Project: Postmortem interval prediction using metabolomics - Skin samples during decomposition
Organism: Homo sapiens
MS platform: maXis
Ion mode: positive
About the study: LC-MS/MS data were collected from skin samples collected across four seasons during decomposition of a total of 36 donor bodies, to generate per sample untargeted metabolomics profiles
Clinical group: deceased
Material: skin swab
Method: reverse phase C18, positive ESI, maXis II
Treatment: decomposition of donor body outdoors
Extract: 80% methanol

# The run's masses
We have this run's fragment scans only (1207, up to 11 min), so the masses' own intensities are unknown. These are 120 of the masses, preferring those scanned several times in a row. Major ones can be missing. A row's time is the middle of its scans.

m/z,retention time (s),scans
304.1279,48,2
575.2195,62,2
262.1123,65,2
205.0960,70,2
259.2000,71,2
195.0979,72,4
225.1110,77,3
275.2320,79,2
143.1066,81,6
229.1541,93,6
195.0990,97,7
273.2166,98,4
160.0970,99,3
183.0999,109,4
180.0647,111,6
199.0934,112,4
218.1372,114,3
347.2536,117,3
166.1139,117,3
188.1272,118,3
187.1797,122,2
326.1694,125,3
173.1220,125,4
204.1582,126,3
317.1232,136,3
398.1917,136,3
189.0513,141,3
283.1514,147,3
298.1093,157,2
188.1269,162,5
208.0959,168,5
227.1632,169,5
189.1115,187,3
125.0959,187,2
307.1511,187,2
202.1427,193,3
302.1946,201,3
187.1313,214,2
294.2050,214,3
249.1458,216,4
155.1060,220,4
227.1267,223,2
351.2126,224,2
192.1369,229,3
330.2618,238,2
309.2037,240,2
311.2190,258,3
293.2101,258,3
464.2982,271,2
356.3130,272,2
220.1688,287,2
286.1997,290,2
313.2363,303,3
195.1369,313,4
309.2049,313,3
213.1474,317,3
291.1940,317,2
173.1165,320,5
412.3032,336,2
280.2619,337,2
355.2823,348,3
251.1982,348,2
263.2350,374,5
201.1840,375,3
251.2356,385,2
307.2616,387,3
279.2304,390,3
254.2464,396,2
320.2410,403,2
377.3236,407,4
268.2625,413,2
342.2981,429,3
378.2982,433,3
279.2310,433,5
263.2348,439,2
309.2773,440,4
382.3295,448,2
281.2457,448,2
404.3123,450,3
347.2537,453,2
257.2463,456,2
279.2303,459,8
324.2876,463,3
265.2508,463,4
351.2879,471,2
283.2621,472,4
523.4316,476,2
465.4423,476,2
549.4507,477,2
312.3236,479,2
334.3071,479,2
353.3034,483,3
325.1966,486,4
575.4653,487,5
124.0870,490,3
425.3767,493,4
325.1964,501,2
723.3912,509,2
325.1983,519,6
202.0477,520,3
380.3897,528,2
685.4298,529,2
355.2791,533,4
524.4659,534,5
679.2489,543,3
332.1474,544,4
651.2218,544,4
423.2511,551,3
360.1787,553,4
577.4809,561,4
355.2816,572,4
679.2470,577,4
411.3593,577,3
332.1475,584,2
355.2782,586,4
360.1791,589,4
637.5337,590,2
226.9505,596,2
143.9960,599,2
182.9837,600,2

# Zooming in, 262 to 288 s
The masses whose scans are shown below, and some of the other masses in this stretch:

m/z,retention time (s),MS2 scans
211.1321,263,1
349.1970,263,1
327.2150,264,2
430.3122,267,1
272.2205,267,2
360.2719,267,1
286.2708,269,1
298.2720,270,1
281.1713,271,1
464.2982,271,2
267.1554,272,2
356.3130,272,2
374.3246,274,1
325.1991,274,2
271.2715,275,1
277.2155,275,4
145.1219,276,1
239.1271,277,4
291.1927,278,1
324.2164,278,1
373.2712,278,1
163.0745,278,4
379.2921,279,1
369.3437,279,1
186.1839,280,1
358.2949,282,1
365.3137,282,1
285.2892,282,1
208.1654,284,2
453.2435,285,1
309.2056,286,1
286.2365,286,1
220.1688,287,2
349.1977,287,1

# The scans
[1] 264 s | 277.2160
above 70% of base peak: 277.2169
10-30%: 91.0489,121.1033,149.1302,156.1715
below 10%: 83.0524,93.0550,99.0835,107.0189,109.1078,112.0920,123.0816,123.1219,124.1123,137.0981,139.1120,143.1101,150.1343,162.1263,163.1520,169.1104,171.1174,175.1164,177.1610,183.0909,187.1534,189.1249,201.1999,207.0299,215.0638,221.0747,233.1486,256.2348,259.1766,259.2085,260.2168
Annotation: Ion formula probably C18H29O2+. A better scan would help confirm this.

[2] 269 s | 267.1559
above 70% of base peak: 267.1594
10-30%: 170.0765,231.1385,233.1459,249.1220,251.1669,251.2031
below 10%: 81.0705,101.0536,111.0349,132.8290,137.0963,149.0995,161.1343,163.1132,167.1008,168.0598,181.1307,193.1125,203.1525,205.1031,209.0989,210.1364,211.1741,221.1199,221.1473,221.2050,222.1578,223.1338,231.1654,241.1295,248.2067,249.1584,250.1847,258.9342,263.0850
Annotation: Ion formula probably C15H23O4+. A better scan would help confirm this.

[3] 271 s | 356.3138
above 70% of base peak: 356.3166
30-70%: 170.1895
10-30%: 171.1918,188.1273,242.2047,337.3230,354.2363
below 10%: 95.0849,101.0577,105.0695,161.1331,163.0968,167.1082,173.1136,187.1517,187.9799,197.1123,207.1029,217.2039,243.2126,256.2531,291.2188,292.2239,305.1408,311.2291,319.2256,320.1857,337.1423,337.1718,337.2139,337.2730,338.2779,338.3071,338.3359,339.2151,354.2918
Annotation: Ion formula probably C21H42NO3+.

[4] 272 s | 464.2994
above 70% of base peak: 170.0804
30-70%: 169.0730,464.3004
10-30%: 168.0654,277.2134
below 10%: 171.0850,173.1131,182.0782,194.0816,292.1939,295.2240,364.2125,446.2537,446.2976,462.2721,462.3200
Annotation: Ion formula probably C26H42NO6+.
Peak assignments: 464.3004 = C26H42NO6+ (precursor) | 364.2125 = C20H30NO5+ | 295.2240 = C18H31O3+ | 292.1939 = C17H26NO3+ | 277.2134 = C18H29O2+ | 170.0804 = C8H12NO3+ | 168.0654 = C8H10NO3+

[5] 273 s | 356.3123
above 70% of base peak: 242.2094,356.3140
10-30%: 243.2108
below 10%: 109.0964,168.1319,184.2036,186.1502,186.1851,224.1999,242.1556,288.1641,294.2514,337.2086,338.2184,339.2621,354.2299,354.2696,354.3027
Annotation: Ion formula probably C21H42NO3+. A better scan would help confirm this.
Peak assignments: 356.3140 = C21H42NO3+ (precursor) | 242.2094 = C14H28NO2+ | 224.1999 = C14H26NO+

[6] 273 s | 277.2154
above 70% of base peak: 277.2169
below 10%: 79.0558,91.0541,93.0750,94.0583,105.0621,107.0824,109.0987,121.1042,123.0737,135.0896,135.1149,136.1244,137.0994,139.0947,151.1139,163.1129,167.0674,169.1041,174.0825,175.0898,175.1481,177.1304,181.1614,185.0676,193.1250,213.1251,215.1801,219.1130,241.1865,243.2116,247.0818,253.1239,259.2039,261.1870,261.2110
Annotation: Ion formula probably C18H29O2+.

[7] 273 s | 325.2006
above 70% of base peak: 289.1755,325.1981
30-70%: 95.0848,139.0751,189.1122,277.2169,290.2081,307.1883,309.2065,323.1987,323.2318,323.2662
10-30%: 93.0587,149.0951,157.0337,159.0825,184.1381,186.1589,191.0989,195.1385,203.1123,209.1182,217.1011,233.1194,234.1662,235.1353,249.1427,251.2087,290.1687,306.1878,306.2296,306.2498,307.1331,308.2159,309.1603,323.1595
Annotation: Ion formula probably C18H29O5+. A better scan would help confirm this. Much of the strong signal is not assigned to this ion.

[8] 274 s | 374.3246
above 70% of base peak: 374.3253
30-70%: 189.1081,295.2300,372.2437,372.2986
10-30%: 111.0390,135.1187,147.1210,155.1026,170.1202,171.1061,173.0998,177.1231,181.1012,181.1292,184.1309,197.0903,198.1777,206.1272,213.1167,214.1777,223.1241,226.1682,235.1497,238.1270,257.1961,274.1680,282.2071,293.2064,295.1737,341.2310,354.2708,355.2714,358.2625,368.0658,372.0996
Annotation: Ion formula probably C21H44NO4+. A better scan would help confirm this. Much of the strong signal is not assigned to this ion.

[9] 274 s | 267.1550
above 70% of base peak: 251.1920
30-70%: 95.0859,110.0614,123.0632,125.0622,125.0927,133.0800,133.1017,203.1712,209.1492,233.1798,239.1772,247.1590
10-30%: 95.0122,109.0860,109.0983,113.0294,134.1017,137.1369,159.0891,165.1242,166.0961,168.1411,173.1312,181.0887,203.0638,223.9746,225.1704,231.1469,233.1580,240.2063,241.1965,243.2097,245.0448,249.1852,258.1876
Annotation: Fragments with one fitting formula: 133.1017 C10H13+, 95.0859 C7H11+.

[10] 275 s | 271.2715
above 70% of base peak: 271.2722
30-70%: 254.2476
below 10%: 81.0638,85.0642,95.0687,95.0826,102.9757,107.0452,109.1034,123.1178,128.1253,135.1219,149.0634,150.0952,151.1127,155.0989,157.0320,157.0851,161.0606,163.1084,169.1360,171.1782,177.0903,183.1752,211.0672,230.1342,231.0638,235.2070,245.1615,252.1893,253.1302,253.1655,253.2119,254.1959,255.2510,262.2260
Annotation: Ion C16H35N2O+, likely [M+H]+ of C16H34N2O; structure open.
Peak assignments: 271.2722 = C16H35N2O+ (precursor) | 254.2476 = C16H32NO+ (NH3 lost) | 183.1752 = C12H23O+ (C4H12N2 lost) | 123.1178 = C9H15+ | 85.0642 = C5H9O+
Possible structures for C16H34N2O [M+H]+ (probability): putrescine-C12:0, CCCCCCCCCCCC(=O)NCCCCN (0.12) | CCCCCCCCCCCCC(=O)NCCCN (in silico) (0.03) | not listed (0.85)

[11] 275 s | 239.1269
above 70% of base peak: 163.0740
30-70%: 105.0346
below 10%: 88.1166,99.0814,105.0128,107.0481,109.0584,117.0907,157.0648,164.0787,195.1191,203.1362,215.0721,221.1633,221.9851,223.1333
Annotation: Ion C13H19O4+, likely [M+H]+ of C13H18O4; structure open. Class: Benzene and substituted derivatives.
Peak assignments: 163.0740 = C10H11O2+ (C3H8O2 lost) | 117.0907 = C6H13O2+ | 105.0346 = C7H5O+ | 99.0814 = C6H11O+

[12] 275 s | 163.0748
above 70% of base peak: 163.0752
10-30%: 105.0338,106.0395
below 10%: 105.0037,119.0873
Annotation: The ion is C10H11O2+. May be an in-source fragment.
Peak assignments: 163.0752 = C10H11O2+ (precursor) | 119.0873 = C9H11+ (CO2 lost) | 105.0338 = C7H5O+ (C3H6O lost)

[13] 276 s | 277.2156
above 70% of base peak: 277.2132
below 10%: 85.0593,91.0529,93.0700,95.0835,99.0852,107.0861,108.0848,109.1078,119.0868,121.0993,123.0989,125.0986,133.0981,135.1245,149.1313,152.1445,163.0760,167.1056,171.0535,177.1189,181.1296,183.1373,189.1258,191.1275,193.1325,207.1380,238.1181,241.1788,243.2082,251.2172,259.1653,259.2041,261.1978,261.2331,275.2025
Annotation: Ion formula probably C18H29O2+.

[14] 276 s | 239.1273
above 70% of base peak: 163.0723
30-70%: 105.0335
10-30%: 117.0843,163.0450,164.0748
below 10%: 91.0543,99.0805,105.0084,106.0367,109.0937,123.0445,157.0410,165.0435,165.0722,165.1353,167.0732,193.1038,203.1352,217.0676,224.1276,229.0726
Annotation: The ion is C13H19O4+. A better scan would help confirm this. Much of the strong signal is not assigned to this ion.

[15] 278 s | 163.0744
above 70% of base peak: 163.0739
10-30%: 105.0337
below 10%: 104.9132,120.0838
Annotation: The ion is C10H11O2+. May be an in-source fragment.
Peak assignments: 163.0739 = C10H11O2+ (precursor) | 105.0337 = C7H5O+ (C3H6O lost)

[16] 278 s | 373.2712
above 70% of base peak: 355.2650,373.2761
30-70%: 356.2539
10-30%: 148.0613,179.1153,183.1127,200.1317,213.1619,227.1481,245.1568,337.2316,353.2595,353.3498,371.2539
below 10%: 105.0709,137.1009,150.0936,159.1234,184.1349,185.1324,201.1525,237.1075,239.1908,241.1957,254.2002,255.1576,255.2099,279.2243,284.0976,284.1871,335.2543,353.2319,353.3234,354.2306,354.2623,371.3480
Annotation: Ion formula probably C24H37O3+. A better scan would help confirm this.

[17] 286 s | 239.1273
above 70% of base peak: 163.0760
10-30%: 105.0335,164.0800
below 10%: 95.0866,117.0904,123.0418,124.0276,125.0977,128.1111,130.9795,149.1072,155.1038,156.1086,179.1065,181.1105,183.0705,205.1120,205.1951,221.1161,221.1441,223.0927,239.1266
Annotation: Ion C13H19O4+, likely [M+H]+ of C13H18O4; structure open. Class: Benzene and substituted derivatives. A better scan would help confirm this.
Peak assignments: 239.1266 = C13H19O4+ (precursor) | 163.0760 = C10H11O2+ (C3H8O2 lost) | 117.0904 = C6H13O2+ | 105.0335 = C7H5O+ | 95.0866 = C7H11+
Possible structures for C13H18O4 [M+H]+ (probability): 1-(2-hydroxypropoxy)propan-2-yl benzoate, CC(O)COCC(C)OC(=O)c1ccccc1 (0.17) | 1-(1-hydroxypropan-2-yloxy)propan-2-yl benzoate, CC(CO)OCC(C)OC(=O)c1ccccc1 (0.08) | 2-(2-hydroxypropoxy)propyl benzoate, CC(O)COC(C)COC(=O)c1ccccc1 (0.08) | 3-(3-hydroxypropoxy)propyl benzoate, O=C(OCCCOCCCO)c1ccccc1 (0.05) | 2-(1-hydroxypropan-2-yloxy)propyl benzoate, CC(CO)OC(C)COC(=O)c1ccccc1 (0.04) | not listed (0.58)

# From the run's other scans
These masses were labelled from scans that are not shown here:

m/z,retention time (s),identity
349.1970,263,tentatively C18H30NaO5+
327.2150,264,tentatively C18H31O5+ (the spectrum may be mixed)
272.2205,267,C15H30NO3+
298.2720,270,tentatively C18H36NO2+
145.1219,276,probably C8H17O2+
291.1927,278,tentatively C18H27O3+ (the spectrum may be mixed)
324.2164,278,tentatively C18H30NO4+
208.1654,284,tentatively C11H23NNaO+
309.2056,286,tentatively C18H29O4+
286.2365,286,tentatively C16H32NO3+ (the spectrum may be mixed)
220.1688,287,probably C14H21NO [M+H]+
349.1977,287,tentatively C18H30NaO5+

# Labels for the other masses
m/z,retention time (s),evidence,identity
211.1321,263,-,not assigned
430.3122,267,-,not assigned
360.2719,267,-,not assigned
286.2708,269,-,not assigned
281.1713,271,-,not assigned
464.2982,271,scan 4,tentatively C26H42NO6+
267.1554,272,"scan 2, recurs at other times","tentatively C15H23O4+ (perhaps background, or a peak's tail)"
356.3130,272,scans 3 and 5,tentatively C21H42NO3+
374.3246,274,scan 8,tentatively C21H44NO4+ (the spectrum may be mixed)
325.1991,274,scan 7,tentatively C18H29O5+ (the spectrum may be mixed)
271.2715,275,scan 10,probably C16H34N2O [M+H]+
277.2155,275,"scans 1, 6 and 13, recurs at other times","tentatively C18H29O2+ (perhaps background, or a peak's tail)"
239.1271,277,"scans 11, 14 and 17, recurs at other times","probably C13H18O4 [M+H]+ (perhaps background, or a peak's tail)"
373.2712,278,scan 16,tentatively C24H37O3+
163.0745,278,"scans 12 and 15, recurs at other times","C10H11O2+ (perhaps background, or a peak's tail)"
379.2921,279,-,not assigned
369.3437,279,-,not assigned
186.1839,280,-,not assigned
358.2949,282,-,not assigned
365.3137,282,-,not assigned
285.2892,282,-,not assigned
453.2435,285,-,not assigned